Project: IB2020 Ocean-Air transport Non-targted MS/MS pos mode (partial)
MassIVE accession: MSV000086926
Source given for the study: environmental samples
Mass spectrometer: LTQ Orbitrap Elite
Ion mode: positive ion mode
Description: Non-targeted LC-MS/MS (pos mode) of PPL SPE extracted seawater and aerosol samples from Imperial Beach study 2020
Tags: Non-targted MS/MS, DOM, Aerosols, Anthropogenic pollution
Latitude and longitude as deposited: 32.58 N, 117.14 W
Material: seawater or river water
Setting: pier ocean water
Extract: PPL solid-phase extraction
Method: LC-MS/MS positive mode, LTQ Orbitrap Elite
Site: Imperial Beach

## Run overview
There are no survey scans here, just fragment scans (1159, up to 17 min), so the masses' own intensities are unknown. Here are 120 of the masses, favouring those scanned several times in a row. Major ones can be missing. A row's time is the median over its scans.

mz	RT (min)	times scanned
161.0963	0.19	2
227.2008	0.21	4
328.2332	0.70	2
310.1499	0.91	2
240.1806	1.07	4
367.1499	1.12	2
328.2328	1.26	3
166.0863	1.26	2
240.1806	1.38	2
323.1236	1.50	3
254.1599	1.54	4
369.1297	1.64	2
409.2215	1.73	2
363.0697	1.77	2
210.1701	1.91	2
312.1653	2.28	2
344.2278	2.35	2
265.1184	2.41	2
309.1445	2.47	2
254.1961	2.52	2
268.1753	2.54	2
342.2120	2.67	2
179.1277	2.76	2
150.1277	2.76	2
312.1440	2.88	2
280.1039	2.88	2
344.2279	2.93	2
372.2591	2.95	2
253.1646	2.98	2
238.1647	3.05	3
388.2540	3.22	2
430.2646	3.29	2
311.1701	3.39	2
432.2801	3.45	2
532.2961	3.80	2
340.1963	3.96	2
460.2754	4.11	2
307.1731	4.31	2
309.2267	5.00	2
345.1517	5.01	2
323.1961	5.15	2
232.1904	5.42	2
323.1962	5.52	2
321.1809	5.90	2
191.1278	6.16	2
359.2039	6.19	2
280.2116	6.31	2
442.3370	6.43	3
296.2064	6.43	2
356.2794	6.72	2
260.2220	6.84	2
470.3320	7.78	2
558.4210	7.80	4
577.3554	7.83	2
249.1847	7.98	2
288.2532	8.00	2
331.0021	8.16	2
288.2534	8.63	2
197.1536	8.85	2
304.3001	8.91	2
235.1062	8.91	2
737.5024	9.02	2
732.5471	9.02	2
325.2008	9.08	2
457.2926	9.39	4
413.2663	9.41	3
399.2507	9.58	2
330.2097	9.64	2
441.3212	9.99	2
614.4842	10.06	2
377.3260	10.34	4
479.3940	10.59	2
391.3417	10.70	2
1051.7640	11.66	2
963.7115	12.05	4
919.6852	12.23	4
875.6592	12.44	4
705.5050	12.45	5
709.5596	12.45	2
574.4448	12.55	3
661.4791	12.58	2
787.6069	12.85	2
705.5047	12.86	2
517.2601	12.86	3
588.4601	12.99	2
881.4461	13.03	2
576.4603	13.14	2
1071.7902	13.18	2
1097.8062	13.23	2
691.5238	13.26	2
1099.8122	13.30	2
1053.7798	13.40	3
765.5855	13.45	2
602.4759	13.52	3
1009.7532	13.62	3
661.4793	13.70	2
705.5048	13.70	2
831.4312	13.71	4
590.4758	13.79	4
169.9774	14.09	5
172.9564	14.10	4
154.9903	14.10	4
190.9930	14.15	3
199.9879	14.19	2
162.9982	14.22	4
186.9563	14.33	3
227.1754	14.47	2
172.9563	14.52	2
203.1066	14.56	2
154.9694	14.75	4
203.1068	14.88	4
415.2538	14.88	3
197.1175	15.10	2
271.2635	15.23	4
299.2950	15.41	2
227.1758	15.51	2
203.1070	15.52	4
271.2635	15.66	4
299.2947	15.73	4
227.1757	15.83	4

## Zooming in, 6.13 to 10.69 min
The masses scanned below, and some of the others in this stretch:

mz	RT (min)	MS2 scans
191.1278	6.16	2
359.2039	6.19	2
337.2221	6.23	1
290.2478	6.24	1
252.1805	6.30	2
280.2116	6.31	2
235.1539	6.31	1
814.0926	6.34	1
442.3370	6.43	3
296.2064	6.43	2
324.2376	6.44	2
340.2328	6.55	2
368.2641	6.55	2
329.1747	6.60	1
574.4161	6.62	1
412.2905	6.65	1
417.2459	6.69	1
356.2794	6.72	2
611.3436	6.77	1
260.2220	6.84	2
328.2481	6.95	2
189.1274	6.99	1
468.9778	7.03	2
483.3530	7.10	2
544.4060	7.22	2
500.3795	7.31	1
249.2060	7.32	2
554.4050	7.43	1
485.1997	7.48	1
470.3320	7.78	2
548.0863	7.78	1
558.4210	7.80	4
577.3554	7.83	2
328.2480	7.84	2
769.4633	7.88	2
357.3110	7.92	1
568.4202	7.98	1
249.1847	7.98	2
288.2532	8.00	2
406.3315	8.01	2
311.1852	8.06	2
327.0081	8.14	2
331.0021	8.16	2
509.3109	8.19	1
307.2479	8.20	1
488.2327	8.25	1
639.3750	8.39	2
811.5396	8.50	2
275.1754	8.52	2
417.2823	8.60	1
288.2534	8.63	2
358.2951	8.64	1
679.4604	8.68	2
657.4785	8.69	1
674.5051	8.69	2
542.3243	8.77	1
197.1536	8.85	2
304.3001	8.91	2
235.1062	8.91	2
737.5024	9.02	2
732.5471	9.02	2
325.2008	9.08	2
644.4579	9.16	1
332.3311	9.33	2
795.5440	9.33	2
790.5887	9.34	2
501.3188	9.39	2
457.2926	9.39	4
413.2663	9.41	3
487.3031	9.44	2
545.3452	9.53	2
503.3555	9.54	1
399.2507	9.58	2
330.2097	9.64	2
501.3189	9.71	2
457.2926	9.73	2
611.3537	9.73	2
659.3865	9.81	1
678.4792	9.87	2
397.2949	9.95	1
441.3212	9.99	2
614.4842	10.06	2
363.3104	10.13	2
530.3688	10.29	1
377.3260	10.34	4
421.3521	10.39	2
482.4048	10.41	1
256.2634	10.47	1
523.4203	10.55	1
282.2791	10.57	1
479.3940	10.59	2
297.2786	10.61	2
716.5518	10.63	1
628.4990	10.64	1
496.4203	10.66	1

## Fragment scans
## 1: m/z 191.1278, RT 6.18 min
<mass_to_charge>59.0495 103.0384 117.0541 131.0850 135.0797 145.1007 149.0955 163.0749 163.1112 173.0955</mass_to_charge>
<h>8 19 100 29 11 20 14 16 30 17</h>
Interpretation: Best ion formula, uncertain: C9H19O4+. The call may need more than this one scan.

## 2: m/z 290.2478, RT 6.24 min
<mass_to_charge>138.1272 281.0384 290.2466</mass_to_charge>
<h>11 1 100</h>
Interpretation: Ion formula C19H32NO+; adduct and structure open.
Annotated peaks:
- 138.1272: C9H16N+
- 290.2466: C19H32NO+ (precursor)

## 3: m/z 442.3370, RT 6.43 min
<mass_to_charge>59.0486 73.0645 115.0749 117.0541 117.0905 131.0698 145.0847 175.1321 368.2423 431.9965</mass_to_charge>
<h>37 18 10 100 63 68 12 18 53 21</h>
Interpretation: [M+NH4]+ of C21H44O8; best candidate, uncertain: PPG (7), CC(O)COC(C)COC(C)COC(C)COC(C)COC(C)COC(C)CO.
Annotated peaks:
- 59.0486: C3H7O+
- 73.0645: C4H9O+
- 115.0749: C6H11O2+
- 117.0541: C5H9O3+
- 117.0905: C6H13O2+
- 131.0698: C6H11O3+
- 145.0847: C7H13O3+
- 175.1321: C9H19O3+
Structure candidates for C21H44O8 [M+NH4]+, most likely first:
- PPG (7), CC(O)COC(C)COC(C)COC(C)COC(C)COC(C)COC(C)CO (0.62)
- something else (0.38)

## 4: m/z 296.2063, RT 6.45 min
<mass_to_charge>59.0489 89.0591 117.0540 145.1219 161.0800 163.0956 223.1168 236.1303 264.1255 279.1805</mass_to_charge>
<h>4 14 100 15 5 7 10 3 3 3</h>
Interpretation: [M+NH4]+ of C13H26O6; best candidate, uncertain: methyl 2-[2-[2-(2-butoxyethoxy)ethoxy]ethoxy]acetate, CCCCOCCOCCOCCOCC(=O)OC.
Annotated peaks:
- 89.0591: C4H9O2+
- 117.0540: C5H9O3+
- 145.1219: C8H17O2+
- 161.0800: C7H13O4+
- 163.0956: C7H15O4+
- 223.1168: C9H19O6+ loss of C4H11N
Structure candidates for C13H26O6 [M+NH4]+, most likely first:
- methyl 2-[2-[2-(2-butoxyethoxy)ethoxy]ethoxy]acetate, CCCCOCCOCCOCCOCC(=O)OC (0.65)
- something else (0.35)

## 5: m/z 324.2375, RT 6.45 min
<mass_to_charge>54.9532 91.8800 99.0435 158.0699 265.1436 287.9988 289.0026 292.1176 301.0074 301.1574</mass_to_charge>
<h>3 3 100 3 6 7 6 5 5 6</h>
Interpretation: C15H34NO6+; most likely C15H30O6 as [M+NH4]+. No structure assigned. A better scan would help confirm this.
Annotated peaks:
- 99.0435: C5H7O2+

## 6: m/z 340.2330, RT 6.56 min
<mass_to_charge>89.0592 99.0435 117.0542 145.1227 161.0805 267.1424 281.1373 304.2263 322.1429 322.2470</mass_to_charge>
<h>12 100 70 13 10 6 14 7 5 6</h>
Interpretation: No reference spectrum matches. Tentative formulas, best first: C15H34NO7+, score 0.74. If C15H34NO7+: fragments: 267.1424 C11H23O7+, 161.0805 C7H13O4+, 145.1227 C8H17O2+, 117.0542 C5H9O3+, 99.0435 C5H7O2+, 89.0592 C4H9O2+.

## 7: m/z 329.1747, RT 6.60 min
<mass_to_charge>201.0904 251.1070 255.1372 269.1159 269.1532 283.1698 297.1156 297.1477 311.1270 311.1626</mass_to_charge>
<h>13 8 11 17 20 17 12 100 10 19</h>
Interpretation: Ion formula C20H25O4+; adduct and structure open.
Annotated peaks:
- 201.0904: C13H13O2+
- 255.1372: C17H19O2+ loss of C3H6O2
- 269.1159: C17H17O3+ loss of C3H8O
- 269.1532: C18H21O2+ loss of C2H4O2
- 297.1477: C19H21O3+ loss of CH4O
- 311.1626: C20H23O3+ loss of H2O

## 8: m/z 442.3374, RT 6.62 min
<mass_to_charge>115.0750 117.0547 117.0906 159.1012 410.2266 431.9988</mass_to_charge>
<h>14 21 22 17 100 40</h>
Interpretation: Ion formula C21H48NO8+; adduct and structure open. A better scan would help confirm this.

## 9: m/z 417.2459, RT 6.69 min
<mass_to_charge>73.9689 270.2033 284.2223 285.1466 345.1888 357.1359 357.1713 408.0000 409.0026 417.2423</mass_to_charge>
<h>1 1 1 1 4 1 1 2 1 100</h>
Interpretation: Best ion formula, uncertain: C19H38NaO8+. A better scan would help confirm this.

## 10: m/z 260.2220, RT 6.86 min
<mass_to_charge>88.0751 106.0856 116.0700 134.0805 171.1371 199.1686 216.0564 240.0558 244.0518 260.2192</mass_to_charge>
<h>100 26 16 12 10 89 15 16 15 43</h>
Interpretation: C14H30NO3+; most likely C14H29NO3 as [M+H]+. No structure assigned. Class: Fatty Acyls.
Annotated peaks:
- 88.0751: C4H10NO+
- 106.0856: C4H12NO2+
- 116.0700: C5H10NO2+
- 134.0805: C5H12NO3+
- 171.1371: C10H19O2+ loss of C4H11NO
- 199.1686: C12H23O2+ loss of C2H7NO
- 260.2192: C14H30NO3+ (precursor)

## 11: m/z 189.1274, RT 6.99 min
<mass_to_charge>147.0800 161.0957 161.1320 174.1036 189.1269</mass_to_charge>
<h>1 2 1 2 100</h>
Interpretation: C13H17O+; most likely C13H16O as [M+H]+. No structure assigned.
Annotated peaks:
- 147.0800: C10H11O+ loss of C3H6
- 161.0957: C11H13O+ loss of C2H4
- 161.1320: C12H17+ loss of CO
- 174.1036: C12H14O+•
- 189.1269: C13H17O+ (precursor)

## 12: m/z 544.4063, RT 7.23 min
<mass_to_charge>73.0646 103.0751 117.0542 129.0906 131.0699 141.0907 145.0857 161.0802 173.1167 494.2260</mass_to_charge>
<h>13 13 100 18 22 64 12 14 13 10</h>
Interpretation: C26H58NO10+; most likely C26H54O10 as [M+NH4]+. No structure assigned.
Annotated peaks:
- 73.0646: C4H9O+
- 103.0751: C5H11O2+
- 117.0542: C5H9O3+
- 129.0906: C7H13O2+
- 131.0699: C6H11O3+
- 141.0907: C8H13O2+
- 145.0857: C7H13O3+
- 161.0802: C7H13O4+
- 173.1167: C9H17O3+

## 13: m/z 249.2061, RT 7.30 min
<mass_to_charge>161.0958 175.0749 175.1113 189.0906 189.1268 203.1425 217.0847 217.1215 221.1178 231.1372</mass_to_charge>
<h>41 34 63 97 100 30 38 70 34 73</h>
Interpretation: Best ion formula, uncertain: C13H29O4+. The call may need more than this one scan.

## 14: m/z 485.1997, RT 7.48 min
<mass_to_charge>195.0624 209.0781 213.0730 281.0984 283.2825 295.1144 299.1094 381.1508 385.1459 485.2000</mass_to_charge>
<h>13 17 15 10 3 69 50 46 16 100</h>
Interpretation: C21H34NaO11+; most likely C21H34O11 as [M+Na]+. No structure assigned. Class: Carboxylic acids and derivatives.
Annotated peaks:
- 195.0624: C8H12NaO4+
- 209.0781: C9H14NaO4+
- 213.0730: C8H14NaO5+
- 281.0984: C12H18NaO6+
- 295.1144: C13H20NaO6+
- 299.1094: C12H20NaO7+
- 381.1508: C17H26NaO8+
- 385.1459: C16H26NaO9+
- 485.2000: C21H34NaO11+ (precursor)
Structure candidates for C21H34O11 [M+Na]+, most likely first:
- COC(=O)CC(C)OC(=O)CC(C)OC(=O)CC(C)OC(=O)CC(C)OC(=O)CC(C)O (in silico) (0.23)
- something else (0.77)

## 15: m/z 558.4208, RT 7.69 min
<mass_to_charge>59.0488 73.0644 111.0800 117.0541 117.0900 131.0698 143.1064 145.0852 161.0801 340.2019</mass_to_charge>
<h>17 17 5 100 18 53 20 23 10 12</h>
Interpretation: C27H60NO10+; most likely C27H56O10 as [M+NH4]+. No structure assigned. Class: Organooxygen compounds.
Annotated peaks:
- 59.0488: C3H7O+
- 73.0644: C4H9O+
- 111.0800: C7H11O+
- 117.0541: C5H9O3+
- 117.0900: C6H13O2+
- 131.0698: C6H11O3+
- 143.1064: C8H15O2+
- 145.0852: C7H13O3+
- 161.0801: C7H13O4+
Structure candidates for C27H56O10 [M+NH4]+, most likely first:
- PPG (9), CC(O)COC(C)COC(C)COC(C)COC(C)COC(C)COC(C)COC(C)COC(C)CO (0.18)
- something else (0.82)

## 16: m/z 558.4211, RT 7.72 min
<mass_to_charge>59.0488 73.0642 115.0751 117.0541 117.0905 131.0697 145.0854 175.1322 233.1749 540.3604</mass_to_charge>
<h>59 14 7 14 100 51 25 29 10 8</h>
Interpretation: [M+NH4]+ of C27H56O10, probably PPG (9), CC(O)COC(C)COC(C)COC(C)COC(C)COC(C)COC(C)COC(C)COC(C)CO. Class: Organooxygen compounds.
Annotated peaks:
- 59.0488: C3H7O+
- 73.0642: C4H9O+
- 115.0751: C6H11O2+
- 117.0541: C5H9O3+
- 117.0905: C6H13O2+
- 131.0697: C6H11O3+
- 145.0854: C7H13O3+
- 175.1322: C9H19O3+
Structure candidates for C27H56O10 [M+NH4]+, most likely first:
- PPG (9), CC(O)COC(C)COC(C)COC(C)COC(C)COC(C)COC(C)COC(C)COC(C)CO (0.88)
- something else (0.12)

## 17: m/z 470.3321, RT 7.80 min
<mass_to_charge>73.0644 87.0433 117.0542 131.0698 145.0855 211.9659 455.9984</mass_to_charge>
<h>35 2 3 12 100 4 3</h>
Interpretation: C22H48NO9+; most likely C22H44O9 as [M+NH4]+. No structure assigned.
Annotated peaks:
- 73.0644: C4H9O+
- 131.0698: C6H11O3+
- 145.0855: C7H13O3+
Structure candidates for C22H44O9 [M+NH4]+, most likely first:
- CCOC(=O)CCOCCOCCOCCOCCOCCOCCOCC(C)CC (0.13)
- CCCCCOCCOCCOCCOCCOCCOCCOCCC(=O)OCC (0.05)
- something else (0.82)

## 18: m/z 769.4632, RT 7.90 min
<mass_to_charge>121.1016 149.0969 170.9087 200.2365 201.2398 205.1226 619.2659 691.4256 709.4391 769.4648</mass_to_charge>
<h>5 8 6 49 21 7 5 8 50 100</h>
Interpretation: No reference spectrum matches. No formula scored well. Mass differences fit C2H4O2 to 709.4391.

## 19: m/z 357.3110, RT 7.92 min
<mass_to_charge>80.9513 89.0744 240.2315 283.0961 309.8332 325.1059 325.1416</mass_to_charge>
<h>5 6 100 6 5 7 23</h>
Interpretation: Ion formula C20H41N2O3+; adduct and structure open.
Annotated peaks:
- 240.2315: C15H30NO+
Structure candidates, most likely first:
- CCCCCCCCCCCC(=O)NCCC[N+](C)(C)CC(=O)OC as [M]+ (0.12)
- CCCCCCCCCCCCCNCC(=O)NC(C(=O)O)C(C)C as [M+H]+ (0.04)
- something else (0.84)

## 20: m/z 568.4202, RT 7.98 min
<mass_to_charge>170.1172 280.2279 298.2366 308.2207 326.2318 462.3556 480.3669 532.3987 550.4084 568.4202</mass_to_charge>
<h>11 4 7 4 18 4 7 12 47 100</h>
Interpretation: Best ion formula, uncertain: C32H58NO7+.
Annotated peaks:
- 170.1172: C9H16NO2+
- 298.2366: C17H32NO3+
- 308.2207: C18H30NO3+
- 326.2318: C18H32NO4+
- 462.3556: C28H48NO4+
- 480.3669: C28H50NO5+ loss of C4H8O2
- 532.3987: C32H54NO5+ loss of 2 H2O
- 550.4084: C32H56NO6+ loss of H2O
- 568.4202: C32H58NO7+ (precursor)

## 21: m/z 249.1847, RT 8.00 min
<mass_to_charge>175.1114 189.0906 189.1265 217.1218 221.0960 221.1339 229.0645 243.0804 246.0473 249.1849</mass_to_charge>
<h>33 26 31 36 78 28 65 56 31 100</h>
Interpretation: Ion formula C16H25O2+; adduct and structure open. A better scan would help confirm this.

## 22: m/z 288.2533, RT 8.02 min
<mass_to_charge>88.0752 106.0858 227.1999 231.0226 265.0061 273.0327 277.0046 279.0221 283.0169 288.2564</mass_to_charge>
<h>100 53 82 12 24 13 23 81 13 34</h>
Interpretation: Tentatively Lauryl diethanolamide, CCCCCCCCCCCC(=O)N(CCO)CCO or a related isomer (C16H33NO3, [M+H]+). Class: Fatty Acyls. A better scan would help confirm this.
Annotated peaks:
- 88.0752: C4H10NO+
- 106.0858: C4H12NO2+
- 227.1999: C14H27O2+ loss of C2H7NO

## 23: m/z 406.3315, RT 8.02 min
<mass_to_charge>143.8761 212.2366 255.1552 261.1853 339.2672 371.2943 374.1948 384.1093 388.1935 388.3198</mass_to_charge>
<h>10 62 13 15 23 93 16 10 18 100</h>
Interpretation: Best ion formula, uncertain: C25H44NO3+. A better scan would help confirm this.
Annotated peaks:
- 212.2366: C14H30N+
- 339.2672: C24H35O+
- 388.3198: C25H42NO2+ loss of H2O
Structure candidates for C25H43NO3 [M+H]+, most likely first:
- Minaxolone, CCOC1CC2(C)C(CCC3C4CCC(C(C)=O)C4(C)CC(N(C)C)C32)CC1O (0.22)
- something else (0.78)

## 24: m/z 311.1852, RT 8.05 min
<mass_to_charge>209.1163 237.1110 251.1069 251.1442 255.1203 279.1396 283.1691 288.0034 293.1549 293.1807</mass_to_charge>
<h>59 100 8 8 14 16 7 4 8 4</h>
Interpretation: Ion formula C17H27O5+; adduct and structure open. A better scan would help confirm this.
Annotated peaks:
- 209.1163: C12H17O3+
- 237.1110: C13H17O4+ loss of C4H10O
Structure candidates for C17H26O5 [M+H]+, most likely first:
- Portentol, CC1OC2(C(C)C(O)C1C)C(C)C1OC(=O)C2(C)C(=O)C1C (0.15)
- something else (0.85)

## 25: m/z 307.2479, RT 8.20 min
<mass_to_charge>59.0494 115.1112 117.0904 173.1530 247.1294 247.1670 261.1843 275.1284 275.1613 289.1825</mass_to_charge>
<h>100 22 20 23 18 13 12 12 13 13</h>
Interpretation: C16H35O5+; most likely C16H34O5 as [M+H]+. No structure assigned. Class: Organooxygen compounds.
Annotated peaks:
- 59.0494: C3H7O+
- 115.1112: C7H15O+
- 117.0904: C6H13O2+
- 173.1530: C10H21O2+
Structure candidates for C16H34O5 [M+H]+, most likely first:
- 3-[3-[3-(3-butoxypropoxy)propoxy]propoxy]propan-1-ol, CCCCOCCCOCCCOCCCOCCCO (0.22)
- CCCCOCC(C)OCC(C)OCC(C)OCC(C)O (0.13)
- something else (0.65)

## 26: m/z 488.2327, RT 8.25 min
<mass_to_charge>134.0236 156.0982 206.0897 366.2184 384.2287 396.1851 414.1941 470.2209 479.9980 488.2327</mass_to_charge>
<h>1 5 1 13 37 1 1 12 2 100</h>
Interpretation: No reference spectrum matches. Tentative formulas, best first: C25H40Cl2NO4+, score 0.18. Mass differences fit H2O to 470.2209.

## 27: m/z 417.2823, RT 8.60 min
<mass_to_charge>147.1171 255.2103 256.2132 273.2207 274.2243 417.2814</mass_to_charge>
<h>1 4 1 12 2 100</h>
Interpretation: C20H42NaO7+; most likely C20H42O7 as [M+Na]+. No structure assigned. Class: Organooxygen compounds. Another ion of the same compound would help confirm this.
Annotated peaks:
- 147.1171: C11H15+
- 273.2207: C19H29O+
- 417.2814: C20H42NaO7+ (precursor)

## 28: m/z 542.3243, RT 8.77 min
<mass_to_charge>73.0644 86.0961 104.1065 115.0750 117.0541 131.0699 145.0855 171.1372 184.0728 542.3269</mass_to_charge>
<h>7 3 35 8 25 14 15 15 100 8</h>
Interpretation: Fragments are those of a lysophosphatidylcholine. Mass fits LPC 20:5, C28H48NO7P, as [M+H]+.
Annotated peaks:
- 73.0644: C4H9O+
- 104.1065: C5H14NO+
- 115.0750: C6H11O2+
- 117.0541: C5H9O3+
- 131.0699: C6H11O3+
- 145.0855: C7H13O3+
- 171.1372: C10H19O2+
- 184.0728: C5H15NO4P+
- 542.3269: C28H49NO7P+ (precursor)

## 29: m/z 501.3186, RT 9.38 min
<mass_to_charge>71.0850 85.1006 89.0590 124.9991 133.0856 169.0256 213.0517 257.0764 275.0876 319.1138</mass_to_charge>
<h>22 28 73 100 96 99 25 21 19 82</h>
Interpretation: C23H50O9P+; most likely C23H49O9P as [M+H]+. No structure assigned. Class: Organic phosphoric acids and derivatives.
Annotated peaks:
- 71.0850: C5H11+
- 85.1006: C6H13+
- 89.0590: C4H9O2+
- 124.9991: C2H6O4P+
- 133.0856: C6H13O3+
- 169.0256: C4H10O5P+
- 213.0517: C6H14O6P+
- 275.0876: C8H20O8P+
- 319.1138: C10H24O9P+
Structure candidates for C23H49O9P [M+H]+, most likely first:
- CCCCCCCCCCCCCOCCOCCOCCOCCOCCOP(=O)(O)O (0.20)
- something else (0.80)

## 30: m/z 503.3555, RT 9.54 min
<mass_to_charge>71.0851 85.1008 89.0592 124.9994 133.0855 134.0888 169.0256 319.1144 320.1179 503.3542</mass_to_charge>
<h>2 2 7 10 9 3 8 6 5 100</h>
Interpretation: C25H52NaO8+; most likely C25H52O8 as [M+Na]+. No structure assigned. Class: Organooxygen compounds. Another ion of the same compound would help confirm this.
Annotated peaks:
- 71.0851: C5H11+
- 85.1008: C6H13+
- 89.0592: C4H9O2+
- 133.0855: C6H13O3+
- 503.3542: C25H52NaO8+ (precursor)

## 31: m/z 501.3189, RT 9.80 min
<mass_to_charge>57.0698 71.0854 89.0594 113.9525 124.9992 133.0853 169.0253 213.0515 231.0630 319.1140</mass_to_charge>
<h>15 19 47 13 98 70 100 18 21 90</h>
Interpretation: C23H50O9P+; most likely C23H49O9P as [M+H]+. No structure assigned. Class: Organic phosphoric acids and derivatives.
Annotated peaks:
- 57.0698: C4H9+
- 71.0854: C5H11+
- 89.0594: C4H9O2+
- 124.9992: C2H6O4P+
- 133.0853: C6H13O3+
- 169.0253: C4H10O5P+
- 213.0515: C6H14O6P+
- 319.1140: C10H24O9P+
Structure candidates for C23H49O9P [M+H]+, most likely first:
- CCCCCCCCCCCCCOCCOCCOCCOCCOCCOP(=O)(O)O (0.20)
- something else (0.80)

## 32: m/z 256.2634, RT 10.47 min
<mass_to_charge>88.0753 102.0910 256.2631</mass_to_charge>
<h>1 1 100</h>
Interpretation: C16H34NO+; most likely C16H33NO as [M+H]+. No structure assigned. Class: Fatty Acyls.
Annotated peaks:
- 88.0753: C4H10NO+
- 102.0910: C5H12NO+
- 256.2631: C16H34NO+ (precursor)
Structure candidates for C16H33NO [M+H]+, most likely first:
- Palmitamide, CCCCCCCCCCCCCCCC(N)=O (0.46)
- something else (0.54)

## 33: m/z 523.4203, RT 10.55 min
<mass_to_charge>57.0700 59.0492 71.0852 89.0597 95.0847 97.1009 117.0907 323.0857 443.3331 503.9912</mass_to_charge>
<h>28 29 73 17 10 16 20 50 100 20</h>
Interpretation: Best ion formula, uncertain: C28H59O8+.
Annotated peaks:
- 57.0700: C4H9+
- 59.0492: C3H7O+
- 71.0852: C5H11+
- 95.0847: C7H11+
- 97.1009: C7H13+
- 117.0907: C6H13O2+
Structure candidates for C28H58O8 [M+H]+, most likely first:
- CCCCCCCCCCCCCCOCCOCCOCCOCCOCCOCCOCCO (0.10)
- something else (0.90)

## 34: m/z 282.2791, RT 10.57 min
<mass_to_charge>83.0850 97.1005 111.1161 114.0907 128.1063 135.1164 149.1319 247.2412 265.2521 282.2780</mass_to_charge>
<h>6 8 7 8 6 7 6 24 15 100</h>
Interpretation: Tentatively the lipid FA 18:1 amide (C18H35NO, [M+H]+).
Annotated peaks:
- 83.0850: C6H11+
- 97.1005: C7H13+
- 111.1161: C8H15+
- 114.0907: C6H12NO+
- 128.1063: C7H14NO+
- 135.1164: C10H15+
- 149.1319: C11H17+
- 247.2412: C18H31+ loss of H2O + NH3
- 265.2521: C18H33O+ loss of NH3
- 282.2780: C18H36NO+ (precursor)

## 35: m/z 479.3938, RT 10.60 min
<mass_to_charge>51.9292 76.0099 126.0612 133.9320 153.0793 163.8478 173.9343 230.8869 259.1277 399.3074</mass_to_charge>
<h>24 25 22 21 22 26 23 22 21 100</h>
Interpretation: Ion formula C26H55O7+; adduct and structure open. A better scan would help confirm this.

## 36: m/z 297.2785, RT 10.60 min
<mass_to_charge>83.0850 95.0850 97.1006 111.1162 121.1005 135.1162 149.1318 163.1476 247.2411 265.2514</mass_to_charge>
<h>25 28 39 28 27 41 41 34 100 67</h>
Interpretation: C19H37O2+; most likely C19H36O2 as [M+H]+. No structure assigned. Class: Fatty Acyls.
Annotated peaks:
- 83.0850: C6H11+
- 95.0850: C7H11+
- 97.1006: C7H13+
- 111.1162: C8H15+
- 121.1005: C9H13+
- 135.1162: C10H15+
- 149.1318: C11H17+
- 163.1476: C12H19+
- 247.2411: C18H31+
- 265.2514: C18H33O+ loss of CH4O

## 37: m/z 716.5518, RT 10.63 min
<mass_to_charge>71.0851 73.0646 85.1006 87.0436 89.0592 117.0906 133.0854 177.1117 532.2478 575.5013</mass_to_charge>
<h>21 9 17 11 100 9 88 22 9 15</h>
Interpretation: Tentatively CCCCCCCCCCCCCCOCCOCCOCCOCCOCCOCCOCCOCCOCCOCCOCCO or a related isomer (C36H74O12, [M+NH4]+). Class: Organooxygen compounds.
Annotated peaks:
- 71.0851: C5H11+
- 73.0646: C4H9O+
- 85.1006: C6H13+
- 87.0436: C4H7O2+
- 89.0592: C4H9O2+
- 117.0906: C6H13O2+
- 133.0854: C6H13O3+
- 177.1117: C8H17O4+
Structure candidates for C36H74O12 [M+NH4]+, most likely first:
- CCCCCCCCCCCCCCOCCOCCOCCOCCOCCOCCOCCOCCOCCOCCOCCO (0.38)
- something else (0.62)

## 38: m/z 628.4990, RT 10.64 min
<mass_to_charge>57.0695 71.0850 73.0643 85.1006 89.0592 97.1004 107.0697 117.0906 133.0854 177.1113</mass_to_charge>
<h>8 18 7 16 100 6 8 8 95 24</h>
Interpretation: Ion formula C32H70NO10+; adduct and structure open. Class: Organooxygen compounds.
Annotated peaks:
- 57.0695: C4H9+
- 71.0850: C5H11+
- 73.0643: C4H9O+
- 85.1006: C6H13+
- 89.0592: C4H9O2+
- 97.1004: C7H13+
- 107.0697: C4H11O3+
- 117.0906: C6H13O2+
- 133.0854: C6H13O3+
- 177.1113: C8H17O4+

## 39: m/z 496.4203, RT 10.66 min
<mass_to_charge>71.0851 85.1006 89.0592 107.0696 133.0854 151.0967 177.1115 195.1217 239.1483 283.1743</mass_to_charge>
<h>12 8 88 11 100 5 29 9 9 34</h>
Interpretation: C26H58NO7+; most likely C26H54O7 as [M+NH4]+. No structure assigned. Class: Organooxygen compounds.
Annotated peaks:
- 71.0851: C5H11+
- 85.1006: C6H13+
- 107.0696: C4H11O3+
- 151.0967: C6H15O4+
- 195.1217: C8H19O5+
- 239.1483: C10H23O6+
- 283.1743: C12H27O7+

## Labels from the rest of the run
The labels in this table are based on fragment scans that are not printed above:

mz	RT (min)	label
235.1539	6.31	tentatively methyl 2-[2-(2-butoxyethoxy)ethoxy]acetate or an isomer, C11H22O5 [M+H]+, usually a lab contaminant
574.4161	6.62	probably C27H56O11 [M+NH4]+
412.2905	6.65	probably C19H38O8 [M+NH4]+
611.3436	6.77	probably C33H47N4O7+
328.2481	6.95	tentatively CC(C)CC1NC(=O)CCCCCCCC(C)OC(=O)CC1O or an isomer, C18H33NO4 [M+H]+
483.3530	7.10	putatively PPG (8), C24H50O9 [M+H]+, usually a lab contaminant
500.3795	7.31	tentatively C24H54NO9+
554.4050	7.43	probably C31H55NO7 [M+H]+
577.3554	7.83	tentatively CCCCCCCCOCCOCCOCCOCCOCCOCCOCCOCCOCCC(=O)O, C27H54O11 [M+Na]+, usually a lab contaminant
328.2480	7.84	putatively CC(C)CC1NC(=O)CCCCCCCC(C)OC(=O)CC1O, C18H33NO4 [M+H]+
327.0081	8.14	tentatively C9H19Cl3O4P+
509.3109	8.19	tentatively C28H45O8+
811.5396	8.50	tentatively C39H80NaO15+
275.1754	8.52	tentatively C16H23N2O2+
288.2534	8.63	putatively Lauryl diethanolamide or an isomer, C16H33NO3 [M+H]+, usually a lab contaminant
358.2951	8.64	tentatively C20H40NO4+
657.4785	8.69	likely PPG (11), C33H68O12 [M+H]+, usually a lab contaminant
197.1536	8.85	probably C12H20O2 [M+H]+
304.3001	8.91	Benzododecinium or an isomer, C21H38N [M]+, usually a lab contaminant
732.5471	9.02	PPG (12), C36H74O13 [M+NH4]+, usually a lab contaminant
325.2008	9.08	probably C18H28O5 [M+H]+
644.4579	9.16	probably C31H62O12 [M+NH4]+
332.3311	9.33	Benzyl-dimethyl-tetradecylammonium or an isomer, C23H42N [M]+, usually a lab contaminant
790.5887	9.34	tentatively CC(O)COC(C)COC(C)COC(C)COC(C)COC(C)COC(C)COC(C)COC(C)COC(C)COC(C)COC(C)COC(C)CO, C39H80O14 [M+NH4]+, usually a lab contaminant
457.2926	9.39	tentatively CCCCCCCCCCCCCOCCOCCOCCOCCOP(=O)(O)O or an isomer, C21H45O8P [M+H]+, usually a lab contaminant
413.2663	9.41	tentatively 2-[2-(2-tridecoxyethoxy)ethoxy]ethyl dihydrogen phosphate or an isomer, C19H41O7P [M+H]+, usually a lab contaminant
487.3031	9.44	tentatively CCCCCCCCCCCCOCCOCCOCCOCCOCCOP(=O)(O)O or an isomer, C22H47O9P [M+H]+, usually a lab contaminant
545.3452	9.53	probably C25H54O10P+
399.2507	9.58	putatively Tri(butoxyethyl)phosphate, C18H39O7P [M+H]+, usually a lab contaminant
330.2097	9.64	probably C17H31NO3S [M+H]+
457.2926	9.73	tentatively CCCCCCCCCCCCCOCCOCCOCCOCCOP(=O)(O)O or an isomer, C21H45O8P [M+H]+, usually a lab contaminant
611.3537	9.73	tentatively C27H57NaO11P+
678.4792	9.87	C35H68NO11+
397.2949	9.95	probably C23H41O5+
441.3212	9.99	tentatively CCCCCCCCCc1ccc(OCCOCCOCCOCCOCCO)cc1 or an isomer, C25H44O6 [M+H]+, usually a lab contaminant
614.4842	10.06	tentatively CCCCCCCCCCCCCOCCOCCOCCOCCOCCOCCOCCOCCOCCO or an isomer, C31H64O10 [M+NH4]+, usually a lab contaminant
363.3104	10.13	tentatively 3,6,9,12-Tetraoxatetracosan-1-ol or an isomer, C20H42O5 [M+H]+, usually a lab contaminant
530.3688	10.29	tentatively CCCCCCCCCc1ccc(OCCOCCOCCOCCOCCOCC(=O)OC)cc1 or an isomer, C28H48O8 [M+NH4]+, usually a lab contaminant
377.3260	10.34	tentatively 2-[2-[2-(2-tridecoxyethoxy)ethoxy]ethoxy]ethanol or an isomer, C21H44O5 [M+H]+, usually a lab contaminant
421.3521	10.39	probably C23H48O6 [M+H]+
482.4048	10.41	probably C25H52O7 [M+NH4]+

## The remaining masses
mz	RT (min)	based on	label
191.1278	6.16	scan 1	tentatively C9H19O4+
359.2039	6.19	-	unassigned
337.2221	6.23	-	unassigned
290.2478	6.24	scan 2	C19H32NO+
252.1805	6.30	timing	probably [M+NH4]+ of the molecule that gives 235.1539 (tentatively methyl 2-[2-(2-butoxyethoxy)ethoxy]acetate or an isomer), usually a lab contaminant
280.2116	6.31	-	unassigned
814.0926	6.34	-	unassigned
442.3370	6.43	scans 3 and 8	tentatively PPG (7), C21H44O8 [M+NH4]+, usually a lab contaminant
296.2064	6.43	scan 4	tentatively methyl 2-[2-[2-(2-butoxyethoxy)ethoxy]ethoxy]acetate, C13H26O6 [M+NH4]+, usually a lab contaminant
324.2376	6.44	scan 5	probably C15H30O6 [M+NH4]+
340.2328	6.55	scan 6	unassigned
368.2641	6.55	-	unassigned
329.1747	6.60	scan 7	C20H25O4+
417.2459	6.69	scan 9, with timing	probably [M+Na]+ of the molecule that gives 412.2905 (C19H38O8)
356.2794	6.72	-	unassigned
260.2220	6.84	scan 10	probably C14H29NO3 [M+H]+
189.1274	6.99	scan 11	probably C13H16O [M+H]+
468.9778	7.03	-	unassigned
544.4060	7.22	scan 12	probably C26H54O10 [M+NH4]+
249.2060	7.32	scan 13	tentatively C13H29O4+
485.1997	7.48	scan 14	probably C21H34O11 [M+Na]+
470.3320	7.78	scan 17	probably C22H44O9 [M+NH4]+
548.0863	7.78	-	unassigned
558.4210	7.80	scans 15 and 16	likely PPG (9), C27H56O10 [M+NH4]+, usually a lab contaminant
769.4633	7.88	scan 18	unassigned
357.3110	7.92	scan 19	C20H41N2O3+
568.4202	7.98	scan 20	tentatively C32H58NO7+
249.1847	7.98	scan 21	probably C16H25O2+
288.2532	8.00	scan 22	tentatively Lauryl diethanolamide or an isomer, C16H33NO3 [M+H]+, usually a lab contaminant
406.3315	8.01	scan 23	tentatively C25H44NO3+
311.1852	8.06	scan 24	probably C17H27O5+
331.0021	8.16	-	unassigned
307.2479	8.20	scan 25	probably C16H34O5 [M+H]+
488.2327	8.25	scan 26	unassigned
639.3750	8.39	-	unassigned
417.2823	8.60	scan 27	probably C20H42O7 [M+Na]+
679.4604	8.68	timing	probably [M+Na]+ of the molecule that gives 657.4785 (likely PPG (11)), usually a lab contaminant
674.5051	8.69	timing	probably [M+NH4]+ of the molecule that gives 657.4785 (likely PPG (11)), usually a lab contaminant
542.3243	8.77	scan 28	LPC 20:5, C28H48NO7P [M+H]+
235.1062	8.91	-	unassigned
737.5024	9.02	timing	probably [M+Na]+ of the molecule that gives 732.5471 (PPG (12)), usually a lab contaminant
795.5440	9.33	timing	probably [M+Na]+ of the molecule that gives 790.5887 (C39H80O14), usually a lab contaminant
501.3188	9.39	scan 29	probably C23H49O9P [M+H]+
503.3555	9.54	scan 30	probably C25H52O8 [M+Na]+
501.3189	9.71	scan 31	probably C23H49O9P [M+H]+
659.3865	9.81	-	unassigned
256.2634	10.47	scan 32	probably C16H33NO [M+H]+
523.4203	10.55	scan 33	tentatively C28H59O8+
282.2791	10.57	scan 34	tentatively FA 18:1 amide, C18H35NO [M+H]+, usually a lab contaminant
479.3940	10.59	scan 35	probably C26H55O7+
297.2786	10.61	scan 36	probably C19H36O2 [M+H]+
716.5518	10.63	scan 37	tentatively CCCCCCCCCCCCCCOCCOCCOCCOCCOCCOCCOCCOCCOCCOCCOCCO or an isomer, C36H74O12 [M+NH4]+, usually a lab contaminant
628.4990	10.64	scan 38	C32H70NO10+
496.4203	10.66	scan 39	probably C26H54O7 [M+NH4]+

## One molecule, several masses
- At 6.31 min, 2 masses probably come from one molecule, tentatively methyl 2-[2-(2-butoxyethoxy)ethoxy]acetate or an isomer (C11H22O5), usually a lab contaminant: 235.1539 [M+H]+ and 252.1805 [M+NH4]+.
- At 6.65 min, 2 masses probably come from one molecule, C19H38O8: 412.2905 [M+NH4]+ and 417.2459 [M+Na]+.
- At 8.69 min, 3 masses probably come from one molecule, likely PPG (11) (C33H68O12), usually a lab contaminant: 657.4785 [M+H]+, 679.4604 [M+Na]+ and 674.5051 [M+NH4]+.
- At 9.02 min, 2 masses probably come from one molecule, PPG (12) (C36H74O13), usually a lab contaminant: 732.5471 [M+NH4]+ and 737.5024 [M+Na]+.
- At 9.34 min, 2 masses probably come from one molecule, tentatively CC(O)COC(C)COC(C)COC(C)COC(C)COC(C)COC(C)COC(C)COC(C)COC(C)COC(C)COC(C)COC(C)CO (C39H80O14), usually a lab contaminant: 790.5887 [M+NH4]+ and 795.5440 [M+Na]+.